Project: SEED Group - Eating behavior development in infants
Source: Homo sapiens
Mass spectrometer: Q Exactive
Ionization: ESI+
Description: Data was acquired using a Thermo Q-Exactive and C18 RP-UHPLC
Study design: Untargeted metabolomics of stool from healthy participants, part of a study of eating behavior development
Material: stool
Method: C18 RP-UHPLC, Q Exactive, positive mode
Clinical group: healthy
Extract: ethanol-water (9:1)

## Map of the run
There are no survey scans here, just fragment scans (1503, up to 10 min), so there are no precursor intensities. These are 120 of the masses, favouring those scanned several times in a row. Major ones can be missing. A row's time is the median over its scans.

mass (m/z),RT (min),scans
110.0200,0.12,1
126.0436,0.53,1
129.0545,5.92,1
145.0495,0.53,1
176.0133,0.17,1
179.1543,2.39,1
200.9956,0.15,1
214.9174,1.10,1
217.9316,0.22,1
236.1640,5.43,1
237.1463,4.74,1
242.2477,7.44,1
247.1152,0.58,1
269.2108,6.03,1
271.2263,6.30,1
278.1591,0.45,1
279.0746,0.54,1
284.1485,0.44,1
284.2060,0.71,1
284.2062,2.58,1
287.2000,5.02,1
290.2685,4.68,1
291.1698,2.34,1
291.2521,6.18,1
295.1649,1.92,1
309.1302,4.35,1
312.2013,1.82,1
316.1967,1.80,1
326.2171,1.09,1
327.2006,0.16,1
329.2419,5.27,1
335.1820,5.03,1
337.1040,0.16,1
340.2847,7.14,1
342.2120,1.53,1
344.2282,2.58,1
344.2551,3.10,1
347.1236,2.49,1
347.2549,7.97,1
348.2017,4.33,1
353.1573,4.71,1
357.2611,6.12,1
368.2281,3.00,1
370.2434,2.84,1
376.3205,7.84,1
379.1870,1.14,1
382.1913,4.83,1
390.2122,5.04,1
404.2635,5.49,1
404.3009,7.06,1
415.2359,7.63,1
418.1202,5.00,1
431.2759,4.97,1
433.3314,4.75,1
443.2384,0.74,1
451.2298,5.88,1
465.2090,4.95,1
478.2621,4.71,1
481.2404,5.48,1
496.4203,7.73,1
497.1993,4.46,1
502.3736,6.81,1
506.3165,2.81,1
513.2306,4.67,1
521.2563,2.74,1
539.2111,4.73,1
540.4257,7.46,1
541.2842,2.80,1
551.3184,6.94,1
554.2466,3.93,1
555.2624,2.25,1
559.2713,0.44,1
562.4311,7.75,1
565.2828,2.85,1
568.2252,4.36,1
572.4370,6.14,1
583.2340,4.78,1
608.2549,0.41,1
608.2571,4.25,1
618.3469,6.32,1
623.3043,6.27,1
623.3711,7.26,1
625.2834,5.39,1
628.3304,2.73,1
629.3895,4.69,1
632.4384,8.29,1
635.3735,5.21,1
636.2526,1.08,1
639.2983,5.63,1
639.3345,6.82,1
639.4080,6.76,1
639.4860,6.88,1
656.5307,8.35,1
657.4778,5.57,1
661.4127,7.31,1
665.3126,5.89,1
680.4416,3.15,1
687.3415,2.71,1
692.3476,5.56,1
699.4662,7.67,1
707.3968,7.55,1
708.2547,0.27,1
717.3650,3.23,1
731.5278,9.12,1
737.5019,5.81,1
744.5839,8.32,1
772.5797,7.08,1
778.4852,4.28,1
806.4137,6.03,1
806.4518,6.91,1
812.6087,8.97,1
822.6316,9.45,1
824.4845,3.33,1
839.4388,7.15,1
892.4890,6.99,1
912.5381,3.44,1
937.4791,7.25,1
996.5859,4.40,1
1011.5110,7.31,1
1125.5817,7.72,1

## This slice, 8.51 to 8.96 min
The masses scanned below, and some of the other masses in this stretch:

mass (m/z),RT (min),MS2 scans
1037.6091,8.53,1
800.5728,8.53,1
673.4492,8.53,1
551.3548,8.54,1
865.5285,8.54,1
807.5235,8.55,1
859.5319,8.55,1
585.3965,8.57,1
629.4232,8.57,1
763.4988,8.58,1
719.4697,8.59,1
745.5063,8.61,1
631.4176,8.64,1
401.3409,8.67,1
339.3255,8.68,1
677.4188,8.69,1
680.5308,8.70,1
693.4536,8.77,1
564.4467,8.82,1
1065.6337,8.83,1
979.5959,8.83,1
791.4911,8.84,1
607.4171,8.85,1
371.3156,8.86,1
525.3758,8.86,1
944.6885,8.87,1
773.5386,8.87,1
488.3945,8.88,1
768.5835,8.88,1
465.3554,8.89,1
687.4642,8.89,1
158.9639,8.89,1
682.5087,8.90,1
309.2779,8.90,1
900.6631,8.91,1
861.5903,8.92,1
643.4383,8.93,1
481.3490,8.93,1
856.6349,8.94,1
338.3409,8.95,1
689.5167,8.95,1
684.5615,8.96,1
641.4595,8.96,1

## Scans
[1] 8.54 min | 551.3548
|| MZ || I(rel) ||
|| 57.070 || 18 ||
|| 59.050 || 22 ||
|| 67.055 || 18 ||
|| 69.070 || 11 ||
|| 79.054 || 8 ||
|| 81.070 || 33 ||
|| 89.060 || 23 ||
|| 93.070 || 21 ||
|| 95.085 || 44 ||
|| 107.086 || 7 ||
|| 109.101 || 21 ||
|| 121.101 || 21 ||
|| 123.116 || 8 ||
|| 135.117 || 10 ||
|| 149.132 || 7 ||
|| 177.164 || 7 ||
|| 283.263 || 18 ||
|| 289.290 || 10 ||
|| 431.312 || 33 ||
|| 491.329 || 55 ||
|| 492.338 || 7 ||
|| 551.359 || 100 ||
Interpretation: Ion C29H52NaO8+, likely [M+Na]+ of C29H52O8; structure open. This scan alone may not settle the call. (p = 0.88).
Peak assignments: 57.070 C4H9+; 59.050 C3H7O+; 67.055 C5H7+; 69.070 C5H9+; 79.054 C6H7+; 81.070 C6H9+; 93.070 C7H9+; 95.085 C7H11+; 107.086 C8H11+; 109.101 C8H13+; 123.116 C9H15+; 135.117 C10H15+; 149.132 C11H17+; 177.164 C13H21+; 283.263 C18H35O2+; 289.290 C21H37+; 431.312 C25H44NaO4+; 551.359 C29H52NaO8+ precursor

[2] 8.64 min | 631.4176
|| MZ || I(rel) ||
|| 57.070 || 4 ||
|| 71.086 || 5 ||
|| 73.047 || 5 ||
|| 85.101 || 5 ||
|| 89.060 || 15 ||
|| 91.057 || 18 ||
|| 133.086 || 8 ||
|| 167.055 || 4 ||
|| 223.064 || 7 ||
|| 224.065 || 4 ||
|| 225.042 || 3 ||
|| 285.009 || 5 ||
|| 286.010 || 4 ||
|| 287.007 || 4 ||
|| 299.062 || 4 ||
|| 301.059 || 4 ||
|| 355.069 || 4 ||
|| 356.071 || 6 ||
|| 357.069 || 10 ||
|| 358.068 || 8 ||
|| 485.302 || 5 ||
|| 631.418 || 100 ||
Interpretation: Fragments with one fitting formula: 89.060 C4H9O2+, 85.101 C6H13+, 71.086 C5H11+, 57.070 C4H9+. Formula: undetermined. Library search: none.

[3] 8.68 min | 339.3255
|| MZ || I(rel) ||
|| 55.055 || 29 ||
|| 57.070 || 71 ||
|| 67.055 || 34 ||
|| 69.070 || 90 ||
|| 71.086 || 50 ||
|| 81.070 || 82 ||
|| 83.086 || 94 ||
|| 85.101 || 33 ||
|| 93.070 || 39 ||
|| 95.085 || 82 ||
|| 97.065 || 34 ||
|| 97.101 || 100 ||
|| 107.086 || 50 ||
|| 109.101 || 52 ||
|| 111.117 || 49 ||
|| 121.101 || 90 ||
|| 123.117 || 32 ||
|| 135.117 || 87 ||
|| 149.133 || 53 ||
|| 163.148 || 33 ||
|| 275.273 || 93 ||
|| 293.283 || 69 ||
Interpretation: Ion C22H43O2+, likely [M+H]+ of C22H42O2; structure open. (p = 0.82).
Peak assignments: 55.055 C4H7+; 57.070 C4H9+; 67.055 C5H7+; 69.070 C5H9+; 71.086 C5H11+; 81.070 C6H9+; 83.086 C6H11+; 85.101 C6H13+; 93.070 C7H9+; 95.085 C7H11+; 97.065 C6H9O+; 97.101 C7H13+; 107.086 C8H11+; 109.101 C8H13+; 111.117 C8H15+; 123.117 C9H15+; 135.117 C10H15+; 149.133 C11H17+; 163.148 C12H19+; 275.273 C20H35+; 293.283 C20H37O+ (C2H6O lost)

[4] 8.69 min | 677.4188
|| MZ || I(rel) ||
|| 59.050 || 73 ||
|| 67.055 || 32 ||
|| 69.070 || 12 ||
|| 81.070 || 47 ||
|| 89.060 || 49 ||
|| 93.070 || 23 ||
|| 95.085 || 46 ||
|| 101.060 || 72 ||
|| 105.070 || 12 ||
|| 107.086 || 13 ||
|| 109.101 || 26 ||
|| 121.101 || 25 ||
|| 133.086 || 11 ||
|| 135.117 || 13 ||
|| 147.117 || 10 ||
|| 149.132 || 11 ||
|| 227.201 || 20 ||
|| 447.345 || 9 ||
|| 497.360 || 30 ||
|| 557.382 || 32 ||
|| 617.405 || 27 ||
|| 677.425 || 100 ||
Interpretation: Fragments with one fitting formula: 149.132 C11H17+, 147.117 C11H15+, 135.117 C10H15+, 109.101 C8H13+, 107.086 C8H11+, 105.070 C8H9+, 95.085 C7H11+, 93.070 C7H9+, 89.060 C4H9O2+, 81.070 C6H9+, 69.070 C5H9+, 67.055 C5H7+, 59.050 C3H7O+. Tentative formulas, best first: C38H62O8P+ 0.17. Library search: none.

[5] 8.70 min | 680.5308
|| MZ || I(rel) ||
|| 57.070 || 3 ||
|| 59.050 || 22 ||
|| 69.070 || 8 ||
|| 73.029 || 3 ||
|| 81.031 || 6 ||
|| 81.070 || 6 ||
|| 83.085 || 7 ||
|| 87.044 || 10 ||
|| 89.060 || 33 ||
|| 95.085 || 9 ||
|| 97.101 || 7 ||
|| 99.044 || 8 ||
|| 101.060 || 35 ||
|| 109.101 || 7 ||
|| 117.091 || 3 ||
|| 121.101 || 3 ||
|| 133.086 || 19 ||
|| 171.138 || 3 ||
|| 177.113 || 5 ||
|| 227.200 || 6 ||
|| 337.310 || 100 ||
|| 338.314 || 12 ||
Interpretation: Ion C36H74NO10+, likely [M+NH4]+ of C36H70O10; structure open. (p = 0.84).
Candidates for C36H70O10 [M+NH4]+, with the chance of each: 15% CCCCCCCCC=CCCCCCCCCCC(=O)OCCOCCOCCOCCOCCOCCOCCOCCO (in silico); 3% CC(=CC(=O)OCCOCCOCCOCCOCCOCCOCCOCCO)CCCC(C)CCCC(C)CCCC(C)C (in silico); 82% not listed
Peak assignments: 59.050 C3H7O+; 69.070 C5H9+; 81.070 C6H9+; 83.085 C6H11+; 87.044 C4H7O2+; 95.085 C7H11+; 97.101 C7H13+; 99.044 C5H7O2+; 101.060 C5H9O2+; 109.101 C8H13+; 227.200 C14H27O2+; 337.310 C22H41O2+

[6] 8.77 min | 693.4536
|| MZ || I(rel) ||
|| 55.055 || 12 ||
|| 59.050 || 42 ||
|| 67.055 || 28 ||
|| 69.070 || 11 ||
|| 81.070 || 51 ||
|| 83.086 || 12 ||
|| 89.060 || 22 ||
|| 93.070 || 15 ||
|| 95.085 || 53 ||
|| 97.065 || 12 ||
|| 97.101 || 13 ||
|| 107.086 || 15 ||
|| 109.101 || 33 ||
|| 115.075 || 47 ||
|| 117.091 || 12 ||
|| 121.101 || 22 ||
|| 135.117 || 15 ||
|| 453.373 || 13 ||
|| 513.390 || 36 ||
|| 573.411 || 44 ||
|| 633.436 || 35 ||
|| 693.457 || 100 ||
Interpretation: Ion C37H66NaO10+, likely [M+Na]+ of C37H66O10; structure open. (p = 0.77).
Peak assignments: 55.055 C4H7+; 59.050 C3H7O+; 67.055 C5H7+; 69.070 C5H9+; 81.070 C6H9+; 83.086 C6H11+; 93.070 C7H9+; 95.085 C7H11+; 97.065 C6H9O+; 97.101 C7H13+; 107.086 C8H11+; 109.101 C8H13+; 115.075 C6H11O2+; 117.091 C6H13O2+; 135.117 C10H15+; 453.373 C29H50NaO2+; 513.390 C31H54NaO4+; 573.411 C33H58NaO6+; 693.457 C37H66NaO10+ precursor

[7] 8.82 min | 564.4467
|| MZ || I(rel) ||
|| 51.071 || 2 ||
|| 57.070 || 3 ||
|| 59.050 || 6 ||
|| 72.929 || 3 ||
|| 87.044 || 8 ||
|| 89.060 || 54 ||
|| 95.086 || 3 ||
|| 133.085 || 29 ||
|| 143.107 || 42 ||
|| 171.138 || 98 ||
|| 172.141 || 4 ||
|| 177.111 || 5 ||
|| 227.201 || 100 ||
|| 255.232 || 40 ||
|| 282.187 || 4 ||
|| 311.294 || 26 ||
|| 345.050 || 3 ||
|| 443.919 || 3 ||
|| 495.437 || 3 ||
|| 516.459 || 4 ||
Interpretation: Tentatively CCCCCCCCCCCC(=O)OCCOCCOCCOCCOCCOC(=O)CCCCCCC or a related isomer (C30H58O8, [M+NH4]+). (p = 0.52).
Candidates for C30H58O8 [M+NH4]+, with the chance of each: 40% CCCCCCCCCCCC(=O)OCCOCCOCCOCCOCCOC(=O)CCCCCCC; 13% CCCCCCCCCCCC(=O)OCCOCCOCCOCCOCCOC(=O)C(CC)CCCC; 4% CCCCCCCCCCCCCC(=O)OCCOCCOCCOCCOCCOC(=O)CCCCC (in silico); 43% not listed
Peak assignments: 59.050 C3H7O+; 87.044 C4H7O2+; 143.107 C8H15O2+; 171.138 C10H19O2+; 227.201 C14H27O2+; 255.232 C16H31O2+; 311.294 C20H39O2+

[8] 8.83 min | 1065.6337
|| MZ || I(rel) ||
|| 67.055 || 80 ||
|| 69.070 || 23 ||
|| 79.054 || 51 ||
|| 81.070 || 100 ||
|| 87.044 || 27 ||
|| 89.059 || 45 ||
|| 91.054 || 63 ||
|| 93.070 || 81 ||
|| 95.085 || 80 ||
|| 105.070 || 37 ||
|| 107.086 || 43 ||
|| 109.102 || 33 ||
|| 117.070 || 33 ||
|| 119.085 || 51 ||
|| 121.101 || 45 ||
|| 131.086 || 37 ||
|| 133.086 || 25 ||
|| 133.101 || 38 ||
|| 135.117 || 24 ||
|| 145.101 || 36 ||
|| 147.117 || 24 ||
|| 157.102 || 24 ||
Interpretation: Fragments with one fitting formula: 157.102 C12H13+, 147.117 C11H15+, 145.101 C11H13+, 135.117 C10H15+, 131.086 C10H11+, 119.085 C9H11+, 117.070 C9H9+, 109.102 C8H13+, 107.086 C8H11+, 105.070 C8H9+, 95.085 C7H11+, 93.070 C7H9+, 91.054 C7H7+, 89.059 C4H9O2+, 87.044 C4H7O2+, 81.070 C6H9+, 79.054 C6H7+, 69.070 C5H9+, 67.055 C5H7+. Formula: undetermined. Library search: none.

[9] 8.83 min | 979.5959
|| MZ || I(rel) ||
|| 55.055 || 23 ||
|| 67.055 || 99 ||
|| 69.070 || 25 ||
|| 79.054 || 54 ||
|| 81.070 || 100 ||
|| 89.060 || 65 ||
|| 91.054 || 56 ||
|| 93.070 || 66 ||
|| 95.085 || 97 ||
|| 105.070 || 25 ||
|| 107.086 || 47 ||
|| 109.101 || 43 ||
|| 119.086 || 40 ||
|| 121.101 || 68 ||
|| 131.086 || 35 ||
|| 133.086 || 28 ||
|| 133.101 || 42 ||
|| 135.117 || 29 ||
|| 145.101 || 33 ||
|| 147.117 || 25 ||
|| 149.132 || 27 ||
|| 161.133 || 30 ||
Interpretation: Ion C48H87N2O18+; neutral C48H86N2O18, RDBE 7; structure open.
Peak assignments: 55.055 C4H7+; 67.055 C5H7+; 69.070 C5H9+; 79.054 C6H7+; 81.070 C6H9+; 89.060 C4H9O2+; 91.054 C7H7+; 93.070 C7H9+; 95.085 C7H11+; 105.070 C8H9+; 107.086 C8H11+; 109.101 C8H13+; 119.086 C9H11+; 131.086 C10H11+; 135.117 C10H15+; 145.101 C11H13+; 147.117 C11H15+; 149.132 C11H17+; 161.133 C12H17+

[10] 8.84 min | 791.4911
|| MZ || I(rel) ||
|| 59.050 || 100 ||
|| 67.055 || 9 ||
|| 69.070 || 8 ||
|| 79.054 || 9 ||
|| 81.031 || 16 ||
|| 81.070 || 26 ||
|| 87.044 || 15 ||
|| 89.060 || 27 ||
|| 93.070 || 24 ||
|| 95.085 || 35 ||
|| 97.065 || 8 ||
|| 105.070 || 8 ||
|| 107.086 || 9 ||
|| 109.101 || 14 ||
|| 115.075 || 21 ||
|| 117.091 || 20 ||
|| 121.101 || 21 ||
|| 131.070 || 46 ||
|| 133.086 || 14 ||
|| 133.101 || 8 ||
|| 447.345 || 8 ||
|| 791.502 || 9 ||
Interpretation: Fragments with one fitting formula: 109.101 C8H13+, 107.086 C8H11+, 105.070 C8H9+, 97.065 C6H9O+, 95.085 C7H11+, 93.070 C7H9+, 89.060 C4H9O2+, 87.044 C4H7O2+, 81.070 C6H9+, 79.054 C6H7+, 69.070 C5H9+, 67.055 C5H7+, 59.050 C3H7O+. Formula: undetermined. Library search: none.

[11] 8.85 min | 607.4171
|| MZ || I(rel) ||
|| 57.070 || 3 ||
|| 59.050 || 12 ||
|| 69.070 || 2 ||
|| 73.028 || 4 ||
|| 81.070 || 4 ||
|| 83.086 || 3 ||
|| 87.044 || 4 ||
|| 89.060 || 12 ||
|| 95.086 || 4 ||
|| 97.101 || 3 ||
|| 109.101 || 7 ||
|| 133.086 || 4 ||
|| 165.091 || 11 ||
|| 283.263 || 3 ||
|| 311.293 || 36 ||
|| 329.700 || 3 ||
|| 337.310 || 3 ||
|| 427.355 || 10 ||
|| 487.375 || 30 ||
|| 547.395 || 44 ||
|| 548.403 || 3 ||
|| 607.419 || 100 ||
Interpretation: Ion C33H60NaO8+, likely [M+Na]+ of C33H60O8; structure open. (p = 0.90).
Peak assignments: 57.070 C4H9+; 59.050 C3H7O+; 69.070 C5H9+; 73.028 C3H5O2+; 81.070 C6H9+; 83.086 C6H11+; 87.044 C4H7O2+; 95.086 C7H11+; 97.101 C7H13+; 109.101 C8H13+; 165.091 C10H13O2+; 283.263 C18H35O2+; 311.293 C20H39O2+; 337.310 C22H41O2+; 427.355 C27H48NaO2+; 487.375 C29H52NaO4+; 547.395 C31H56NaO6+ (C2H4O2 lost); 607.419 C33H60NaO8+ precursor

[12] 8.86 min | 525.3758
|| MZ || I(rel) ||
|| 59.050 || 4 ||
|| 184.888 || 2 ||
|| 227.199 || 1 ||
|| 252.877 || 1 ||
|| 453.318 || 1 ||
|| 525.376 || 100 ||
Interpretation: Tentatively CCCCCCCCCCCC(=O)OCCOCCOCCOCCOC(=O)CCCCCCC or a related isomer (C28H54O7, [M+Na]+). Another ion of the same compound would help confirm this. (p = 0.51).
Peak assignments: 59.050 C3H7O+; 227.199 C14H27O2+; 453.318 C24H46NaO6+ (C4H8O lost); 525.376 C28H54NaO7+ precursor

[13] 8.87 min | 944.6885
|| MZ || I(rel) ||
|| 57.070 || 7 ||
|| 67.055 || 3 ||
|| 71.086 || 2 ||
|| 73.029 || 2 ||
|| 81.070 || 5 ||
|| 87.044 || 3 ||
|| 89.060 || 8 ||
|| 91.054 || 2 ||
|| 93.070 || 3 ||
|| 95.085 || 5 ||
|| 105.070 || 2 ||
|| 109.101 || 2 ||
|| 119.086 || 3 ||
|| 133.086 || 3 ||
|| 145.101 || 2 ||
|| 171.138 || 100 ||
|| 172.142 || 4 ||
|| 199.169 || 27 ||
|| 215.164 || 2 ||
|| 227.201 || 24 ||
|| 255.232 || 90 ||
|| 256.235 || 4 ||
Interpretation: Ion C48H98NO16+, likely [M+NH4]+ of C48H94O16; structure open. (p = 0.87).
Candidates for C48H94O16 [M+NH4]+, with the chance of each: 11% CCCCCCCCCCCCCC(=O)OCCOCCOCCOCCOCCOCCOCCOCCOCCOCCOCCOCCOCCOC(=O)CCCCCCC (in silico); 10% CCCCCCCCCCCC(=O)OCCOCCOCCOCCOCCOCCOCCOCCOCCOCCOCCOCCOCCOC(=O)CCCCCCCCC (in silico); 79% not listed
Peak assignments: 57.070 C4H9+; 81.070 C6H9+; 89.060 C4H9O2+; 95.085 C7H11+; 171.138 C10H19O2+; 199.169 C12H23O2+; 227.201 C14H27O2+; 255.232 C16H31O2+

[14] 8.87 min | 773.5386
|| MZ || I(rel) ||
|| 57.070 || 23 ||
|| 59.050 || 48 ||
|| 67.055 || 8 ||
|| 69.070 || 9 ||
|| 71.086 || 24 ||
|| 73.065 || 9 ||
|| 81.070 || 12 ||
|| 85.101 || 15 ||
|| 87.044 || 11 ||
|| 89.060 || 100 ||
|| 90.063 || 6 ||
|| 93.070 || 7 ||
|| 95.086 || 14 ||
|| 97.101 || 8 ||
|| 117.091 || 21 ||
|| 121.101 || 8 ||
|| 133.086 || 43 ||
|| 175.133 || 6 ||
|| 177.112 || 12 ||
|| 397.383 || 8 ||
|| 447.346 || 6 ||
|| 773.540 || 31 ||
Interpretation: Ion C40H78NaO12+, likely [M+Na]+ of C40H78O12; structure open. Another ion of the same compound would help confirm this. (p = 0.80).
Peak assignments: 57.070 C4H9+; 59.050 C3H7O+; 67.055 C5H7+; 69.070 C5H9+; 71.086 C5H11+; 73.065 C4H9O+; 81.070 C6H9+; 85.101 C6H13+; 87.044 C4H7O2+; 89.060 C4H9O2+; 93.070 C7H9+; 95.086 C7H11+; 97.101 C7H13+; 117.091 C6H13O2+; 175.133 C9H19O3+; 177.112 C8H17O4+; 447.346 C26H48NaO4+; 773.540 C40H78NaO12+ precursor

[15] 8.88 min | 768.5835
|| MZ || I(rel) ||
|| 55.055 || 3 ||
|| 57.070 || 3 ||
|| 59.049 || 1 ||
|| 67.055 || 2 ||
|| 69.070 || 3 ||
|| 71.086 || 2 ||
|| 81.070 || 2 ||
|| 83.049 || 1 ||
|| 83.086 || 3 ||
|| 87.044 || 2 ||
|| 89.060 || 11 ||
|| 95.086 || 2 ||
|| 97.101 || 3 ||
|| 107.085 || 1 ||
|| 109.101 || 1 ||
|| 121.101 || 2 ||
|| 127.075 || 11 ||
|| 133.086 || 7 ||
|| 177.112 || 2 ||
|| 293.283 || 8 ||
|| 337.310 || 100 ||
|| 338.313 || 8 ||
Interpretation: Comes out with scan 14, and together they fit one molecule, C40H78O12, as [M+Na]+ there and [M+NH4]+ here. Tentatively CCCCCCCCCCCC(=O)OCCOCCOCCOCCOCCOCCOCCOCCOCCOC(=O)CCCCCCCCC or a related isomer (C40H78O12, [M+NH4]+). (p = 0.52). Class: Glycerolipids. This scan alone may not settle the call.
Candidates for C40H78O12 [M+NH4]+, with the chance of each: 36% CCCCCCCCCCCC(=O)OCCOCCOCCOCCOCCOCCOCCOCCOCCOC(=O)CCCCCCCCC; 7% CCCCCCCCCCCCCC(=O)OCCOCCOCCOCCOCCOCCOCCOCCOCCOC(=O)CCCCCCC (in silico); 57% not listed
Peak assignments: 89.060 C4H9O2+; 127.075 C7H11O2+; 293.283 C20H37O+; 337.310 C22H41O2+

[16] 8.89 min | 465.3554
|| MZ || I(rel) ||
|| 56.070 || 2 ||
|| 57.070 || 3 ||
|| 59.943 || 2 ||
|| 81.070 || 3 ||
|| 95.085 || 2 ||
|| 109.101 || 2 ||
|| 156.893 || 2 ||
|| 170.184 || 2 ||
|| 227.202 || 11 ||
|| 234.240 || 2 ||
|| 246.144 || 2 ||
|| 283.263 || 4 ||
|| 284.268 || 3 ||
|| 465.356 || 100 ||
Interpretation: Fragments with one fitting formula: 109.101 C8H13+, 95.085 C7H11+, 81.070 C6H9+, 57.070 C4H9+. Formula: undetermined. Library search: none.

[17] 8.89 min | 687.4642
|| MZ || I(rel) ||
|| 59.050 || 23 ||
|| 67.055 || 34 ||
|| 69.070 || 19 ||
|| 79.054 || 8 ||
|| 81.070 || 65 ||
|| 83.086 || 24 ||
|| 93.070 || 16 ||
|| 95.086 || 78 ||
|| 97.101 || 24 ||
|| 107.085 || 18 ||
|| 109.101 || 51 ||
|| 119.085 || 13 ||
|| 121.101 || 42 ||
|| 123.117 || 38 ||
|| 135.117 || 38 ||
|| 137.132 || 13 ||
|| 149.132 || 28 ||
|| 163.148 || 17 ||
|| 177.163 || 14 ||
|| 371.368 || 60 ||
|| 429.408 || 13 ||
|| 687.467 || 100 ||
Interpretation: Ion C35H68NaO11+, likely [M+Na]+ of C35H68O11; structure open. Another ion of the same compound would help confirm this. (p = 0.92).
Peak assignments: 59.050 C3H7O+; 67.055 C5H7+; 69.070 C5H9+; 79.054 C6H7+; 81.070 C6H9+; 83.086 C6H11+; 93.070 C7H9+; 95.086 C7H11+; 97.101 C7H13+; 107.085 C8H11+; 109.101 C8H13+; 119.085 C9H11+; 123.117 C9H15+; 135.117 C10H15+; 137.132 C10H17+; 149.132 C11H17+; 163.148 C12H19+; 177.163 C13H21+; 371.368 C27H47+; 429.408 C28H54NaO+; 687.467 C35H68NaO11+ precursor

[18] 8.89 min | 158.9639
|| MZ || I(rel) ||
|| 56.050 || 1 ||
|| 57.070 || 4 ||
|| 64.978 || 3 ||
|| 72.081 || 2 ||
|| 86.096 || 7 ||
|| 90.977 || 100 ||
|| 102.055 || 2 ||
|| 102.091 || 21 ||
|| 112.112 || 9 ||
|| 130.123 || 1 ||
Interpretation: Formula: undetermined. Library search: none.

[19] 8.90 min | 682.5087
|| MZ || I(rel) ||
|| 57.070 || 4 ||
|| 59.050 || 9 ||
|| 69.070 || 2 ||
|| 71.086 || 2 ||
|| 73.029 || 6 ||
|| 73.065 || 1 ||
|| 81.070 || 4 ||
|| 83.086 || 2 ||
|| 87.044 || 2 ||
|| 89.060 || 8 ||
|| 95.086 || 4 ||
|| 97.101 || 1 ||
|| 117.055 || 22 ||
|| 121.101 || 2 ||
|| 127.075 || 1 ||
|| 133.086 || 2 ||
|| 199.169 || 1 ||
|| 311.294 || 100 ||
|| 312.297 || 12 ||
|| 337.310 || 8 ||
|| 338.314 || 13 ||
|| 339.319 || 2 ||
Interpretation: Appears at about the same time as scan 17, and the two masses fit one molecule, C35H68O11, as [M+Na]+ there and [M+NH4]+ here. Tentatively CCCCCCCCCCCCCCCCCC(=O)OCCOCCOCCOCCOCCOCCOCCOCCC(=O)O or a related isomer (C35H68O11, [M+NH4]+). (p = 0.51).
Candidates for C35H68O11 [M+NH4]+, with the chance of each: 39% CCCCCCCCCCCCCCCCCC(=O)OCCOCCOCCOCCOCCOCCOCCOCCC(=O)O; 28% CCCCCCCCCCCCCCCCCC(=O)OCCOCCOCCOCCOCCOCCOCCOCC(=O)OC; 33% not listed
Peak assignments: 57.070 C4H9+; 59.050 C3H7O+; 73.029 C3H5O2+; 81.070 C6H9+; 89.060 C4H9O2+; 117.055 C5H9O3+; 311.294 C20H39O2+; 337.310 C22H41O2+

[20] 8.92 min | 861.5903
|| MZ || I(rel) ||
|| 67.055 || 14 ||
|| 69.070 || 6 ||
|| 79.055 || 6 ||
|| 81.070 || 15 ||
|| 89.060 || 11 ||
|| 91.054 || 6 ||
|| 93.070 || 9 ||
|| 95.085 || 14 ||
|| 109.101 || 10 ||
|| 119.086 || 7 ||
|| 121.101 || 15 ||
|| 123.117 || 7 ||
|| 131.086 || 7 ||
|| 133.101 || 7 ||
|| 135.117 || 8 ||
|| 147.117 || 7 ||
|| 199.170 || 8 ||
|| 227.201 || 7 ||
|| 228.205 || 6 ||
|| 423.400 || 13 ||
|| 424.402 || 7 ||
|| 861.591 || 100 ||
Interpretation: Ion formula probably C44H86NaO14+. This scan alone may not settle the call. (p = 0.62).
Candidates for C44H86O14 [M+Na]+, with the chance of each: 21% CCCCCCCCCCCC(=O)OCCOCCOCCOCCOCCOCCOCCOCCOCCOCCOCCOC(=O)CCCCCCCCC; 79% not listed
Peak assignments: 67.055 C5H7+; 69.070 C5H9+; 79.055 C6H7+; 81.070 C6H9+; 89.060 C4H9O2+; 91.054 C7H7+; 93.070 C7H9+; 95.085 C7H11+; 109.101 C8H13+; 119.086 C9H11+; 123.117 C9H15+; 131.086 C10H11+; 135.117 C10H15+; 147.117 C11H15+; 199.170 C12H23O2+; 227.201 C14H27O2+; 423.400 C31H51+; 861.591 C44H86NaO14+ precursor

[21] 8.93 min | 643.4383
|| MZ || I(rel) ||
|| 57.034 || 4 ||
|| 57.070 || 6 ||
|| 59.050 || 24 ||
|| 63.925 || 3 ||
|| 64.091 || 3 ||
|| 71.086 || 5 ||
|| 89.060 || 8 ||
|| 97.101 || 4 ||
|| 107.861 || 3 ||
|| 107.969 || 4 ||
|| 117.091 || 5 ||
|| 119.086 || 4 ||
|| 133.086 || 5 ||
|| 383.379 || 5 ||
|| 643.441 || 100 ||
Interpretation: Ion C33H64NaO10+, likely [M+Na]+ of C33H64O10; structure open. Another ion of the same compound would help confirm this. (p = 0.75).
Peak assignments: 57.034 C3H5O+; 57.070 C4H9+; 59.050 C3H7O+; 71.086 C5H11+; 89.060 C4H9O2+; 97.101 C7H13+; 117.091 C6H13O2+; 119.086 C9H11+; 643.441 C33H64NaO10+ precursor

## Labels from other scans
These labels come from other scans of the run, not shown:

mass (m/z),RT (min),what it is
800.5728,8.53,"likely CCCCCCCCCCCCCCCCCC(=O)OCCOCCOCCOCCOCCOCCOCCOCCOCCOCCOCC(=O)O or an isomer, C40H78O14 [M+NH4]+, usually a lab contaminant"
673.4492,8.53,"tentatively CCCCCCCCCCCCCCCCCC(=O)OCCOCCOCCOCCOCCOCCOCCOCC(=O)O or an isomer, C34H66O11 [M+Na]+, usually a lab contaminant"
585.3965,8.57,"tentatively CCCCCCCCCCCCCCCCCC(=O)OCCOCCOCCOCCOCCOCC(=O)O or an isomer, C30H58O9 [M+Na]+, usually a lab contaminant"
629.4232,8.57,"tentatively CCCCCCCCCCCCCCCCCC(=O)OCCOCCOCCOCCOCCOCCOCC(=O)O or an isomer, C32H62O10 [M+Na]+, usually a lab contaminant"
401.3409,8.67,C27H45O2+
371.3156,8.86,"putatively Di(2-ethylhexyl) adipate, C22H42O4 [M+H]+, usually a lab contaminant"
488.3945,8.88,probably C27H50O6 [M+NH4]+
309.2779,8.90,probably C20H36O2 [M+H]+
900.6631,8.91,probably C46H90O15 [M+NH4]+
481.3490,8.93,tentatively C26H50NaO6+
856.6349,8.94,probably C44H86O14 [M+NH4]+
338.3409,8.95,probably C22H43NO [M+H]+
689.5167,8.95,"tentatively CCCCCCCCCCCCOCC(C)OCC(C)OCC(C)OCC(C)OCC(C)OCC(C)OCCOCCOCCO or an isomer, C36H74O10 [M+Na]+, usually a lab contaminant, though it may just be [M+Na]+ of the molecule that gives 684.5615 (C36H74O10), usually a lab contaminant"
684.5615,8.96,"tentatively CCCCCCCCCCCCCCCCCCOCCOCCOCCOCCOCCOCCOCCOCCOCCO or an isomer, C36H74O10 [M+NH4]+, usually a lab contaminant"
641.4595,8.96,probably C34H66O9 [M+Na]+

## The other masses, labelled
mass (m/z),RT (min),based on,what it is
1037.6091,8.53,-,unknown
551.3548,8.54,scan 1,probably C29H52O8 [M+Na]+
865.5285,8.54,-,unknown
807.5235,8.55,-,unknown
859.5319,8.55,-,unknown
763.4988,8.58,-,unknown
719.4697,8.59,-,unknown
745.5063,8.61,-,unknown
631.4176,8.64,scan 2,unknown
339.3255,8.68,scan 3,probably C22H42O2 [M+H]+
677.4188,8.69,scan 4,unknown
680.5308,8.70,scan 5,probably C36H70O10 [M+NH4]+
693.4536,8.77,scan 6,probably C37H66O10 [M+Na]+
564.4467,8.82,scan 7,"tentatively CCCCCCCCCCCC(=O)OCCOCCOCCOCCOCCOC(=O)CCCCCCC or an isomer, C30H58O8 [M+NH4]+, usually a lab contaminant"
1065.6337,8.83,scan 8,unknown
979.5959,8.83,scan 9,C48H87N2O18+
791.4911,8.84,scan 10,unknown
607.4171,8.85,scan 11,probably C33H60O8 [M+Na]+
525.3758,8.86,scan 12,"tentatively CCCCCCCCCCCC(=O)OCCOCCOCCOCCOC(=O)CCCCCCC or an isomer, C28H54O7 [M+Na]+, usually a lab contaminant"
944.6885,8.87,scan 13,probably C48H94O16 [M+NH4]+
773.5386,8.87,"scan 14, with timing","probably [M+Na]+ of the molecule that gives 768.5835 (C40H78O12), usually a lab contaminant"
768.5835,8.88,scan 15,"tentatively CCCCCCCCCCCC(=O)OCCOCCOCCOCCOCCOCCOCCOCCOCCOC(=O)CCCCCCCCC or an isomer, C40H78O12 [M+NH4]+, usually a lab contaminant"
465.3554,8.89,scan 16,unknown
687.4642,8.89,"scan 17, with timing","probably [M+Na]+ of the molecule that gives 682.5087 (C35H68O11), usually a lab contaminant"
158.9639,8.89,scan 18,unknown
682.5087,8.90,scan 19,"tentatively CCCCCCCCCCCCCCCCCC(=O)OCCOCCOCCOCCOCCOCCOCCOCCC(=O)O or an isomer, C35H68O11 [M+NH4]+, usually a lab contaminant"
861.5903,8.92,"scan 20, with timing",probably [M+Na]+ of the molecule that gives 856.6349 (C44H86O14)
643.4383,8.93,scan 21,probably C33H64O10 [M+Na]+

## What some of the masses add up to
- At 8.88 min, 2 masses probably come from one molecule, tentatively CCCCCCCCCCCC(=O)OCCOCCOCCOCCOCCOCCOCCOCCOCCOC(=O)CCCCCCCCC or an isomer (C40H78O12), usually a lab contaminant: 768.5835 [M+NH4]+ and 773.5386 [M+Na]+.
- At 8.90 min, 2 masses probably come from one molecule, tentatively CCCCCCCCCCCCCCCCCC(=O)OCCOCCOCCOCCOCCOCCOCCOCCC(=O)O or an isomer (C35H68O11), usually a lab contaminant: 682.5087 [M+NH4]+ and 687.4642 [M+Na]+.
- At 8.94 min, 2 masses probably come from one molecule, C44H86O14: 856.6349 [M+NH4]+ and 861.5903 [M+Na]+.